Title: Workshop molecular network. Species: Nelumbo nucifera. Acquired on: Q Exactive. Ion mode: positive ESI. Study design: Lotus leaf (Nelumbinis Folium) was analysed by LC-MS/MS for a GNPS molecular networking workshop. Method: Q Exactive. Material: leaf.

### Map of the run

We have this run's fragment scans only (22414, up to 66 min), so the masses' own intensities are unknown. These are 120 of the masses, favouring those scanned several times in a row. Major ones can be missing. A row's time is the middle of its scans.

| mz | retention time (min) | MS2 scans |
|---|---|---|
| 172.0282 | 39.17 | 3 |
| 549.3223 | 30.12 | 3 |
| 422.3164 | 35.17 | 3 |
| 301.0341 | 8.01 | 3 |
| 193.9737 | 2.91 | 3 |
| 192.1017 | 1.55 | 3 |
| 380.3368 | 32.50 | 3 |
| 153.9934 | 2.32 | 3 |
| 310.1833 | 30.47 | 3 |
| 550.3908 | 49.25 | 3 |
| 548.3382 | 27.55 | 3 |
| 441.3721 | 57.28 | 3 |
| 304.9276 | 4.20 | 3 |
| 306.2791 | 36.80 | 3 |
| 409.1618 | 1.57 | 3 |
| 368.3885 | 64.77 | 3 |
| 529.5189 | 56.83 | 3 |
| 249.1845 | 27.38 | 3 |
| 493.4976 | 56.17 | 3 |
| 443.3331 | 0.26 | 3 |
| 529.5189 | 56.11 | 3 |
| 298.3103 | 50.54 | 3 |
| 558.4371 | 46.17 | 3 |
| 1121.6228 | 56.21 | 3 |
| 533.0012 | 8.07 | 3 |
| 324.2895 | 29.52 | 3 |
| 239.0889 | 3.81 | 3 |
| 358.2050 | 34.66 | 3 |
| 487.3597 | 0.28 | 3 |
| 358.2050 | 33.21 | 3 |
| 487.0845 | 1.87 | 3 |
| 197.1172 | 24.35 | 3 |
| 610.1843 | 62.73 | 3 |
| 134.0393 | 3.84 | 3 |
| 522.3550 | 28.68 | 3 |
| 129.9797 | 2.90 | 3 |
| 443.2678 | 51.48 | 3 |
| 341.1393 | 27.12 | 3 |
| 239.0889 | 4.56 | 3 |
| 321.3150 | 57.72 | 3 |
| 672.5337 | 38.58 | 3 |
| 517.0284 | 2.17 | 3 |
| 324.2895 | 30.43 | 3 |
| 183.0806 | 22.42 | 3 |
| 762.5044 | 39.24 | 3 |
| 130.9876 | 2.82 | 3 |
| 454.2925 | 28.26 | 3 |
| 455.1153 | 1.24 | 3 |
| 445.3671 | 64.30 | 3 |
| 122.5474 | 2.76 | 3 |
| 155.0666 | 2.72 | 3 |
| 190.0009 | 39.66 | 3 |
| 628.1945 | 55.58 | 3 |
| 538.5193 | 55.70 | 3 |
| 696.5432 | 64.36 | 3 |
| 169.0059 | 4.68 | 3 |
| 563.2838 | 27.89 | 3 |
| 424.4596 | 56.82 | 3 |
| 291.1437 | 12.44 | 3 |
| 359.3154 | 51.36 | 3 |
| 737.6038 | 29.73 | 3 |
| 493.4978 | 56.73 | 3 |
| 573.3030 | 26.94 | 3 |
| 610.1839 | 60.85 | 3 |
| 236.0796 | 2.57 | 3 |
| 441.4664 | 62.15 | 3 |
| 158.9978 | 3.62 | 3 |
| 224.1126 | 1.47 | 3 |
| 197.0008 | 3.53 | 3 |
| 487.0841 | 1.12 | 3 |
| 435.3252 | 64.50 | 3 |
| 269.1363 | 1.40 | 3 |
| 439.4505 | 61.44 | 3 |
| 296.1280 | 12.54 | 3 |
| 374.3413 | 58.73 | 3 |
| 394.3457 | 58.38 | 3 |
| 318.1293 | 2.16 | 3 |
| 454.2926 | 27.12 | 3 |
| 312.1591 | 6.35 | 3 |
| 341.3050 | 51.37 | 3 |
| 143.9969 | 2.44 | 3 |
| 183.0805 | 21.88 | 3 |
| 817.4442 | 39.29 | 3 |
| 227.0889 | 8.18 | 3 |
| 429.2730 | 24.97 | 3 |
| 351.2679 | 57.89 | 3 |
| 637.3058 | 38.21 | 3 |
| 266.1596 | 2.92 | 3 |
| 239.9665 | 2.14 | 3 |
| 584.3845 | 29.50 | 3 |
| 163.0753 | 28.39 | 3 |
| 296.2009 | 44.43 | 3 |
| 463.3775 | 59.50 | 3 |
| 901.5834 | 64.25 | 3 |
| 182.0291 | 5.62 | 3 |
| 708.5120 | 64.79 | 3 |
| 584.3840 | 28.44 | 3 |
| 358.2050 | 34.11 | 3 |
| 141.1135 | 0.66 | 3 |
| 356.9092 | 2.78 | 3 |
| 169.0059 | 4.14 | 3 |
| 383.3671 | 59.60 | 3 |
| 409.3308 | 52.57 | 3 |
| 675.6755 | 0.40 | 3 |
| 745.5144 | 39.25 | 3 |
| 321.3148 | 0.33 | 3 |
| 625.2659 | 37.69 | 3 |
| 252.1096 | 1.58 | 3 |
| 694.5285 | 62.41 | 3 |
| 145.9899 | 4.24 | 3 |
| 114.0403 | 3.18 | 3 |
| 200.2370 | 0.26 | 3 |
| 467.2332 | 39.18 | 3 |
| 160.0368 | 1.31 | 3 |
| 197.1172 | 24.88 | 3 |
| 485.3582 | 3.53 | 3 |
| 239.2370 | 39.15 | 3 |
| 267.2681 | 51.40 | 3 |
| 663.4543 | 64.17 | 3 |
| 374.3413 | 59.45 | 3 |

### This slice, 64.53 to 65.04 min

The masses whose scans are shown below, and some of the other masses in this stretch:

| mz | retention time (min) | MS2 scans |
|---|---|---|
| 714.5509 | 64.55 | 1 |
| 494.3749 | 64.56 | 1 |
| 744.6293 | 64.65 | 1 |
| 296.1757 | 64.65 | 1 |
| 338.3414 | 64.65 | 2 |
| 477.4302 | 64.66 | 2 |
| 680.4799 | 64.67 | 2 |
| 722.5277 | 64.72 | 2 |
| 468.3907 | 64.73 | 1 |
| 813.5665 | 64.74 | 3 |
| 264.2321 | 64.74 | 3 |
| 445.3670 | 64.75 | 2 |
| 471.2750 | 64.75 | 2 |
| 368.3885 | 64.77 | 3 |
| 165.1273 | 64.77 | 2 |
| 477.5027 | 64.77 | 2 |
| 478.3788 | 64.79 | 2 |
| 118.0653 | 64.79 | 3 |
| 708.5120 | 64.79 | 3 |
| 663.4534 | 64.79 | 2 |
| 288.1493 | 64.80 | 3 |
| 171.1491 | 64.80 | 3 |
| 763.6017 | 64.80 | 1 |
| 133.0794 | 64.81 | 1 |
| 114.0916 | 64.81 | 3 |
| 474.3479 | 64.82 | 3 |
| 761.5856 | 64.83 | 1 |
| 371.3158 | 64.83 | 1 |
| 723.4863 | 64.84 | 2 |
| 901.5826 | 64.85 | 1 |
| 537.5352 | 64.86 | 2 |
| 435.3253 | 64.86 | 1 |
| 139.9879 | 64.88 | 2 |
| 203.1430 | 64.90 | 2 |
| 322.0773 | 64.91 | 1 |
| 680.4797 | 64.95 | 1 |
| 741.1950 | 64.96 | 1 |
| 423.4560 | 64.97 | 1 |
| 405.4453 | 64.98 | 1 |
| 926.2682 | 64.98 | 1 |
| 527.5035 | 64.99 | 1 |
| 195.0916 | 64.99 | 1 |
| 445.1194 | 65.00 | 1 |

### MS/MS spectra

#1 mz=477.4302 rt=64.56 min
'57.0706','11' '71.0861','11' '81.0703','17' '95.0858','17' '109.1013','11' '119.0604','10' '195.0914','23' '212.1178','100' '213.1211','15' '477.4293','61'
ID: By mass alone: 119.0604 C7H7N2+, 109.1013 C8H13+, 95.0858 C7H11+, 81.0703 C6H9+, 71.0861 C5H11+. Formula: undetermined. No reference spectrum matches.

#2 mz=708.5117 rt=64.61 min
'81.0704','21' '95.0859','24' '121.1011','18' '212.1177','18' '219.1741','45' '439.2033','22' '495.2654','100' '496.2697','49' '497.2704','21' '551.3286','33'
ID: By mass alone: 121.1011 C9H13+, 95.0859 C7H11+, 81.0704 C6H9+. Formula: undetermined. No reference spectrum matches.

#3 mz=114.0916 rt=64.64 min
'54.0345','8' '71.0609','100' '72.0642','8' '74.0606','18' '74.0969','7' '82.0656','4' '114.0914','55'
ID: Likely formula C6H11NO ([M+H]+, ion C6H12NO+). Some main peaks are unassigned, so the spectrum may be mixed.

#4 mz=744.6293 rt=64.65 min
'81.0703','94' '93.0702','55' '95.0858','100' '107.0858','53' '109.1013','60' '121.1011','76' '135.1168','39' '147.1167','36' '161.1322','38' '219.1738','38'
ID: By mass alone: 161.1322 C12H17+, 147.1167 C11H15+, 135.1168 C10H15+, 121.1011 C9H13+, 109.1013 C8H13+, 107.0858 C8H11+, 95.0858 C7H11+, 93.0702 C7H9+, 81.0703 C6H9+. Formula: undetermined. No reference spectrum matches.

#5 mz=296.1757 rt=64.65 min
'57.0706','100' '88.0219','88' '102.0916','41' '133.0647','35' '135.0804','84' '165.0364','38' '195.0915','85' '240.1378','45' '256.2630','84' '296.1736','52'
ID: Likely formula C18H21N3O ([M+H]+, ion C18H22N3O+). (p = 0.82).
Chance of each structure for C18H21N3O [M+H]+:
- CC(C)(C)C(=O)NC(=Nc1ccccc1)Nc1ccccc1 (in silico), p=16%
- other, p=84%
Annotated peaks:
- 57.0706 C4H9+
- 102.0916 C5H12NO+
- 133.0647 C9H9O+
- 135.0804 C9H11O+
- 195.0915 C13H11N2+
- 240.1378 C16H18NO+
- 296.1736 C18H22N3O+ (precursor)

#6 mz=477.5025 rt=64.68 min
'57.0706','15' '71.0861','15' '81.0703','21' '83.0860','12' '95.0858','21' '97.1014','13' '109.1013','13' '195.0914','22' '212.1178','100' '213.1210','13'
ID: By mass alone: 109.1013 C8H13+, 97.1014 C7H13+, 95.0858 C7H11+, 83.0860 C6H11+, 81.0703 C6H9+, 71.0861 C5H11+. Formula: undetermined. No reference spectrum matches.

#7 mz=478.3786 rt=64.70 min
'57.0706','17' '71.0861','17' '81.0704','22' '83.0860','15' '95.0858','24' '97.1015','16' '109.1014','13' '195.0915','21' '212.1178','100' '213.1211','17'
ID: Likely formula C31H47N3O ([M+H]+, ion C31H48N3O+). (p = 0.89). Class: Benzene and substituted derivatives.
Chance of each structure for C31H47N3O [M+H]+:
- CCCCCCCCCCCCCCCCCC(=O)NC(=Nc1ccccc1)Nc1ccccc1 (in silico), p=20%
- other, p=80%
Annotated peaks:
- 57.0706 C4H9+
- 71.0861 C5H11+
- 81.0704 C6H9+
- 83.0860 C6H11+
- 95.0858 C7H11+
- 97.1015 C7H13+
- 109.1014 C8H13+
- 195.0915 C13H11N2+
- 212.1178 C13H14N3+

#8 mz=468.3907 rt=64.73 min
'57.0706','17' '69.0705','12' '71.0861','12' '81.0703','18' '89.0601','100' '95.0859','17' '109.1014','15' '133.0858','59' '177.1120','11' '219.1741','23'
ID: Likely formula C24H50O7 ([M+NH4]+, ion C24H54NO7+). (p = 0.73).
Chance of each structure for C24H50O7 [M+NH4]+:
- Hexaethylene glycol monododecyl ether, CCCCCCCCCCCCOCCOCCOCCOCCOCCOCCO, p=31%
- other, p=69%
Annotated peaks:
- 57.0706 C4H9+
- 69.0705 C5H9+
- 71.0861 C5H11+
- 81.0703 C6H9+
- 95.0859 C7H11+
- 109.1014 C8H13+
- 219.1741 C15H23O+

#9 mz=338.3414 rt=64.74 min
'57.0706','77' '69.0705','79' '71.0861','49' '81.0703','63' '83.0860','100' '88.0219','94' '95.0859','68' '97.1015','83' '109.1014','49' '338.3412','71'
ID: Probably FA 22:1 amide, C22H43NO, as [M+H]+. (p = 0.83).
Annotated peaks:
- 57.0706 C4H9+
- 69.0705 C5H9+
- 71.0861 C5H11+
- 81.0703 C6H9+
- 83.0860 C6H11+
- 95.0859 C7H11+
- 97.1015 C7H13+
- 109.1014 C8H13+
- 338.3412 C22H44NO+ (precursor)

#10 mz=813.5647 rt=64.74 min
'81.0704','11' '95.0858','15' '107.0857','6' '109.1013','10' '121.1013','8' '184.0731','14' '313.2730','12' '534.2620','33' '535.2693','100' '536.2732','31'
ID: By mass alone: 121.1013 C9H13+, 109.1013 C8H13+, 107.0857 C8H11+, 95.0858 C7H11+, 81.0704 C6H9+. Formula: undetermined. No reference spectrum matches.

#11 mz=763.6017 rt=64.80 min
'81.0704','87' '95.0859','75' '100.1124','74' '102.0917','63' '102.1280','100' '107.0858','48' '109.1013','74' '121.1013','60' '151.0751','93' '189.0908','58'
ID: By mass alone: 121.1013 C9H13+, 109.1013 C8H13+, 107.0858 C8H11+, 102.1280 C6H16N+, 102.0917 C5H12NO+, 100.1124 C6H14N+, 95.0859 C7H11+, 81.0704 C6H9+. Formula: undetermined. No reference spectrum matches.

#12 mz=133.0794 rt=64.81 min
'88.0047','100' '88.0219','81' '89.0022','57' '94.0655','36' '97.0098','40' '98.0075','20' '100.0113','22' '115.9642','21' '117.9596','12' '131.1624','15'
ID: Best ion formula, uncertain: C5H13N2S+. The call may need more than this one scan. Some main peaks are unassigned, so the spectrum may be mixed.

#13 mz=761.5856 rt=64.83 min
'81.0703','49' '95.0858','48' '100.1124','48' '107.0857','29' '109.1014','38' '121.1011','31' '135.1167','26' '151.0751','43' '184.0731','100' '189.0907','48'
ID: By mass alone: 135.1167 C10H15+, 121.1011 C9H13+, 109.1014 C8H13+, 107.0857 C8H11+, 100.1124 C6H14N+, 95.0858 C7H11+, 81.0703 C6H9+. Formula: undetermined. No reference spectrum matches.

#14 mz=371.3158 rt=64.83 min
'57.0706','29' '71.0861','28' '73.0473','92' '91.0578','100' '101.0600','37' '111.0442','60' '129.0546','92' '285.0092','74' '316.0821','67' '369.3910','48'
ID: Composition C22H43O4+; not identified further. Some main peaks are unassigned, so the spectrum may be mixed.

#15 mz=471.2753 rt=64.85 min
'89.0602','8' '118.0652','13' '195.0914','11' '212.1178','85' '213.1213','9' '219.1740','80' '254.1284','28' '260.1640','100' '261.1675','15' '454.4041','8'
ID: Best ion formula, uncertain: C29H40KN2O+. Another ion of the same compound would help confirm this.

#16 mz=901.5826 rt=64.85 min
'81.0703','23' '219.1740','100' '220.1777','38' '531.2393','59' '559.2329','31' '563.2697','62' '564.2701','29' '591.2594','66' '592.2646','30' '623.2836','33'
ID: By mass alone: 81.0703 C6H9+. Formula: undetermined. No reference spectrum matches.

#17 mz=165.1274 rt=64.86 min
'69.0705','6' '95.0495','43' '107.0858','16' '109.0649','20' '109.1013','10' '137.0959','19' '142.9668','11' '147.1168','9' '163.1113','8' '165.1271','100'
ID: Composition C11H17O+; not identified further. (p = 1.00).
Annotated peaks:
- 69.0705 C5H9+
- 95.0495 C6H7O+
- 107.0858 C8H11+
- 109.0649 C7H9O+
- 109.1013 C8H13+
- 137.0959 C9H13O+
- 147.1168 C11H15+
- 165.1271 C11H17O+ (precursor)

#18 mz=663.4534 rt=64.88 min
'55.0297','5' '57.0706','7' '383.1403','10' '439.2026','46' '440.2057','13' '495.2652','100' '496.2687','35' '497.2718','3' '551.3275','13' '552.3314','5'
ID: Likely Tris(2,4-di-tert-butylphenyl)phosphate, CC(C)(C)c1ccc(OP(=O)(Oc2ccc(C(C)(C)C)cc2C(C)(C)C)Oc2ccc(C(C)(C)C)cc2C(C)(C)C)c(C(C)(C)C)c1 (C42H63O4P, [M+H]+). (p = 0.82). Class: Organic phosphoric acids and derivatives.
Chance of each structure for C42H63O4P [M+H]+:
- Tris(2,4-di-tert-butylphenyl)phosphate, CC(C)(C)c1ccc(OP(=O)(Oc2ccc(C(C)(C)C)cc2C(C)(C)C)Oc2ccc(C(C)(C)C)cc2C(C)(C)C)c(C(C)(C)C)c1, p=82%
- other, p=18%
Annotated peaks:
- 57.0706 C4H9+ (*C(C)(C)C)
- 383.1403 C22H24O4P+
- 439.2026 C26H32O4P+
- 495.2652 C30H40O4P+
- 551.3275 C34H48O4P+

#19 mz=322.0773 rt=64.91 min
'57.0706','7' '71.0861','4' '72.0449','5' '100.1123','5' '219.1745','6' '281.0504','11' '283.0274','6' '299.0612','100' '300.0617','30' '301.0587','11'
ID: By mass alone: 100.1123 C6H14N+, 72.0449 C3H6NO+. Formula: undetermined. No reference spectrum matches.

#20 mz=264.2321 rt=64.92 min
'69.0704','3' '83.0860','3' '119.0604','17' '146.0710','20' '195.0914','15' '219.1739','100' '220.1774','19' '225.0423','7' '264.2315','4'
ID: Best ion formula, uncertain: C17H30NO+. (p = 0.75). Class: Benzene and substituted derivatives.
Annotated peaks:
- 219.1739 C15H23O+
- 264.2315 C17H30NO+ (precursor)

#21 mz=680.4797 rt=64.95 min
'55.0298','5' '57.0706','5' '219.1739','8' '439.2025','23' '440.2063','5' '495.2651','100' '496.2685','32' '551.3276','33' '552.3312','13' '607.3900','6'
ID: [M+NH4]+ of C42H63O4P; a weak lead is Tris(2,4-di-tert-butylphenyl)phosphate, CC(C)(C)c1ccc(OP(=O)(Oc2ccc(C(C)(C)C)cc2C(C)(C)C)Oc2ccc(C(C)(C)C)cc2C(C)(C)C)c(C(C)(C)C)c1 or something close to it. (p = 0.64).
Chance of each structure for C42H63O4P [M+NH4]+:
- Tris(2,4-di-tert-butylphenyl)phosphate, CC(C)(C)c1ccc(OP(=O)(Oc2ccc(C(C)(C)C)cc2C(C)(C)C)Oc2ccc(C(C)(C)C)cc2C(C)(C)C)c(C(C)(C)C)c1, p=42%
- tris(3,5-ditert-butylphenyl) phosphate, CC(C)(C)c1cc(OP(=O)(Oc2cc(C(C)(C)C)cc(C(C)(C)C)c2)Oc2cc(C(C)(C)C)cc(C(C)(C)C)c2)cc(C(C)(C)C)c1, p=5%
- other, p=53%
Annotated peaks:
- 57.0706 C4H9+
- 219.1739 C15H23O+
- 439.2025 C26H32O4P+
- 495.2651 C30H40O4P+
- 551.3276 C34H48O4P+
- 607.3900 C38H56O4P+

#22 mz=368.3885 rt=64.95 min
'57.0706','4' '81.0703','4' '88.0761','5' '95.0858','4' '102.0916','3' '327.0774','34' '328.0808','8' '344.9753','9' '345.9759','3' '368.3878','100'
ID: Best ion formula, uncertain: C24H50NO+. The call may need more than this one scan.

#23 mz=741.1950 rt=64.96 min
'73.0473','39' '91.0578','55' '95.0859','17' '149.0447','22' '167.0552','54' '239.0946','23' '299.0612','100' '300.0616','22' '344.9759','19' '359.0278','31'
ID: Likely siloxane background ion. (p = 0.95)

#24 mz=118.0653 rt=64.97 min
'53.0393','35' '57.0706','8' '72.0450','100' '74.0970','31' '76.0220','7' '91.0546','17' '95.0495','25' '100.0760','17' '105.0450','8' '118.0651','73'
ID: Composition C8H8N+; not identified further.

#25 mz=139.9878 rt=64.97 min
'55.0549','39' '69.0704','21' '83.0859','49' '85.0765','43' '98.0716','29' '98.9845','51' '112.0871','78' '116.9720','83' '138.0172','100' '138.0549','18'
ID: Formula: undetermined. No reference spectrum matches.

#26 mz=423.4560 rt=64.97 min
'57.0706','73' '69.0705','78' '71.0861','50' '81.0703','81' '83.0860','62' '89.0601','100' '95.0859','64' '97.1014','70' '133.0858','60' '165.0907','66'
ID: Likely formula C29H58O ([M+H]+, ion C29H59O+). (p = 0.92).
Annotated peaks:
- 57.0706 C4H9+
- 69.0705 C5H9+
- 71.0861 C5H11+
- 81.0703 C6H9+
- 83.0860 C6H11+
- 95.0859 C7H11+
- 97.1014 C7H13+

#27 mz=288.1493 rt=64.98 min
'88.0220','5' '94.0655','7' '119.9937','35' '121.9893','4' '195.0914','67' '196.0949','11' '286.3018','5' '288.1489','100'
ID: [M+H]+ of C19H17N3; a weak lead is Triphenylguanidine, c1ccc(N=C(Nc2ccccc2)Nc2ccccc2)cc1 or something close to it. (p = 0.57). Class: Benzene and substituted derivatives.
Chance of each structure for C19H17N3 [M+H]+:
- Triphenylguanidine, c1ccc(N=C(Nc2ccccc2)Nc2ccccc2)cc1, p=47%
- C.I. Basic Red 9, N=C1C=CC(=C(c2ccc(N)cc2)c2ccc(N)cc2)C=C1, p=3%
- other, p=50%
Annotated peaks:
- 94.0655 C6H8N+
- 195.0914 C13H11N2+
- 288.1489 C19H18N3+ (precursor)

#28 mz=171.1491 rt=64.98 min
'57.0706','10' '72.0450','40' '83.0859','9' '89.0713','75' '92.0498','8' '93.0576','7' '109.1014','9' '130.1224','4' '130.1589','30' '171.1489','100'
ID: Tentatively 3-Cyclohexyl-1,1-dimethylurea, CN(C)C(=O)NC1CCCCC1 (C9H18N2O, [M+H]+). (p = 0.51).
Chance of each structure for C9H18N2O [M+H]+:
- 3-Cyclohexyl-1,1-dimethylurea, CN(C)C(=O)NC1CCCCC1, p=51%
- other, p=49%
Annotated peaks:
- 57.0706 C4H9+
- 72.0450 C3H6NO+
- 83.0859 C6H11+
- 89.0713 C3H9N2O+
- 92.0498 C6H6N+
- 109.1014 C8H13+
- 130.1224 C7H16NO+
- 171.1489 C9H19N2O+ (precursor)

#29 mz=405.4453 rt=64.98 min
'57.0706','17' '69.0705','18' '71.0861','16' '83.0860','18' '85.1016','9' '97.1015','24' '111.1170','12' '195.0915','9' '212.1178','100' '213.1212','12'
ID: Best ion formula, uncertain: C29H57+. Another ion of the same compound would help confirm this. Some main peaks are unassigned, so the spectrum may be mixed.

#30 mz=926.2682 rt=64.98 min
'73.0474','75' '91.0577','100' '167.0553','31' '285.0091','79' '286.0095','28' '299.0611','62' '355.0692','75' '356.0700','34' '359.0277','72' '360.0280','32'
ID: Likely siloxane background ion. (p = 0.95)

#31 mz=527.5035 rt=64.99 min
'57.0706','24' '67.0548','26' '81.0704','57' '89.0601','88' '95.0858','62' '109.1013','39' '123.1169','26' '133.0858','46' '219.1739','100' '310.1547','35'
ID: By mass alone: 133.0858 C6H13O3+, 123.1169 C9H15+, 109.1013 C8H13+, 95.0858 C7H11+, 89.0601 C4H9O2+, 81.0704 C6H9+. Commonly read as 133.0858 (polyethylene glycol unit), 89.0601 (polyethylene glycol unit), though other structures fit. Formula: undetermined. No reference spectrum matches.

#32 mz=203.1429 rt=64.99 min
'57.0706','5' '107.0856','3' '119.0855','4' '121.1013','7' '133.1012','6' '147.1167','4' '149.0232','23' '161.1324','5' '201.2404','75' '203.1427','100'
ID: Best ion formula, uncertain: C14H19O+.

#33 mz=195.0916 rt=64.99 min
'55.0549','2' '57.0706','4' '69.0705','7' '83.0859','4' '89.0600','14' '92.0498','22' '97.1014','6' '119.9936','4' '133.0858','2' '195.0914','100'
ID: Composition C13H11N2+; not identified further. Possibly formed in the source.

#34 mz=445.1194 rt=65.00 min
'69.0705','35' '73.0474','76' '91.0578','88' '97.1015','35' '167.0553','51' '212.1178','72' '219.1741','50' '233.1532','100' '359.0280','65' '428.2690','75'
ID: By mass alone: 97.1015 C7H13+. Formula: undetermined. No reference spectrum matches.

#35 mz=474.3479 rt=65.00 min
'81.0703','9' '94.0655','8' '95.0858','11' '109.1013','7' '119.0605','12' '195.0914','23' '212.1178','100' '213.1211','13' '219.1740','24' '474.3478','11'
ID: By mass alone: 119.0605 C7H7N2+, 109.1013 C8H13+, 95.0858 C7H11+, 94.0655 C6H8N+, 81.0703 C6H9+. Formula: undetermined. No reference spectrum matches.

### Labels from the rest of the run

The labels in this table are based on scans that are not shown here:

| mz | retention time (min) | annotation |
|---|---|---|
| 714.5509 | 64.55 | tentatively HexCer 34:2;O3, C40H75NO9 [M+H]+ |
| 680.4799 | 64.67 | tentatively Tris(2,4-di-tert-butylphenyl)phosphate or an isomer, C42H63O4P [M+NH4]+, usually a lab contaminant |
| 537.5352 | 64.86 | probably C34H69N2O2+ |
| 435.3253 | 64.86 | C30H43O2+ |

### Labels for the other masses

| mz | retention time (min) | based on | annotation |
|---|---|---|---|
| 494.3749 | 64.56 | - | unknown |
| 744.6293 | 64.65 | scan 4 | unknown |
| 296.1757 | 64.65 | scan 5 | probably C18H21N3O [M+H]+ |
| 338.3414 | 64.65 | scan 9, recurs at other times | likely FA 22:1 amide, C22H43NO [M+H]+, usually a lab contaminant (perhaps background, or a peak's tail) |
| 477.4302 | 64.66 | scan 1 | unknown |
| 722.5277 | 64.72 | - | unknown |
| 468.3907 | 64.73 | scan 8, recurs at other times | probably C24H50O7 [M+NH4]+ (perhaps background, or a peak's tail) |
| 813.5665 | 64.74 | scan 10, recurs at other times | unknown (perhaps background, or a peak's tail) |
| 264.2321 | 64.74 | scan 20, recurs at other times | tentatively C17H30NO+ (perhaps background, or a peak's tail) |
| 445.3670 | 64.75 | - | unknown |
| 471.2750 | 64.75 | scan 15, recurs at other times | tentatively C29H40KN2O+ (perhaps background, or a peak's tail) |
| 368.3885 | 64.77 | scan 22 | tentatively C24H50NO+ |
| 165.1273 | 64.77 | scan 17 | C11H17O+ |
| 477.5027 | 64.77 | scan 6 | unknown |
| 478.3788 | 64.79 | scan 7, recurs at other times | probably C31H47N3O [M+H]+ (perhaps background, or a peak's tail) |
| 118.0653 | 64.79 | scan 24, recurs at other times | probably C8H8N+ (perhaps background, or a peak's tail) |
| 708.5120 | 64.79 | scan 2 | unknown |
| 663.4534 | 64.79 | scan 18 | likely Tris(2,4-di-tert-butylphenyl)phosphate, C42H63O4P [M+H]+, usually a lab contaminant |
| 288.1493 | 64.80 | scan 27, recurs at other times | tentatively Triphenylguanidine or an isomer, C19H17N3 [M+H]+, usually a lab contaminant (perhaps background, or a peak's tail) |
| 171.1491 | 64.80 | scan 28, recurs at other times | tentatively 3-Cyclohexyl-1,1-dimethylurea, C9H18N2O [M+H]+ (perhaps background, or a peak's tail) |
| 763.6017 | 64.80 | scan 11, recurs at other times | unknown (perhaps background, or a peak's tail) |
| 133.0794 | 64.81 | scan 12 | tentatively C5H13N2S+ (the spectrum may be mixed) |
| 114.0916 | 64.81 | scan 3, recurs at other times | probably C6H11NO [M+H]+ (the spectrum may be mixed) (perhaps background, or a peak's tail) |
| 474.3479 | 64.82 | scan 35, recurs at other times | unknown (perhaps background, or a peak's tail) |
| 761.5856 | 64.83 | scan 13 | unknown |
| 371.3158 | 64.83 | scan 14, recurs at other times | probably C22H43O4+ (the spectrum may be mixed) (perhaps background, or a peak's tail) |
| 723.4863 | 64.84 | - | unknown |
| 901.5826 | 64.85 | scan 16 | unknown |
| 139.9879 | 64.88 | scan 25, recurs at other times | unknown (perhaps background, or a peak's tail) |
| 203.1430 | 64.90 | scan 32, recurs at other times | tentatively C14H19O+ (perhaps background, or a peak's tail) |
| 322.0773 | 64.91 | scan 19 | unknown |
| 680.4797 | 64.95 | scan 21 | tentatively Tris(2,4-di-tert-butylphenyl)phosphate or an isomer, C42H63O4P [M+NH4]+, usually a lab contaminant |
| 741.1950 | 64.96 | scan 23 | probably a siloxane background ion |
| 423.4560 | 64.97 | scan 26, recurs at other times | probably C29H58O [M+H]+ (perhaps background, or a peak's tail) |
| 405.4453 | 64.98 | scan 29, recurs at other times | tentatively C29H57+ (the spectrum may be mixed) (perhaps background, or a peak's tail) |
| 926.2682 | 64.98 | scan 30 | probably a siloxane background ion |
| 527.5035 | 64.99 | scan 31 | unknown |
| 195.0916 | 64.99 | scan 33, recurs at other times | probably C13H11N2+ (perhaps background, or a peak's tail) |
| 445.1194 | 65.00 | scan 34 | unknown |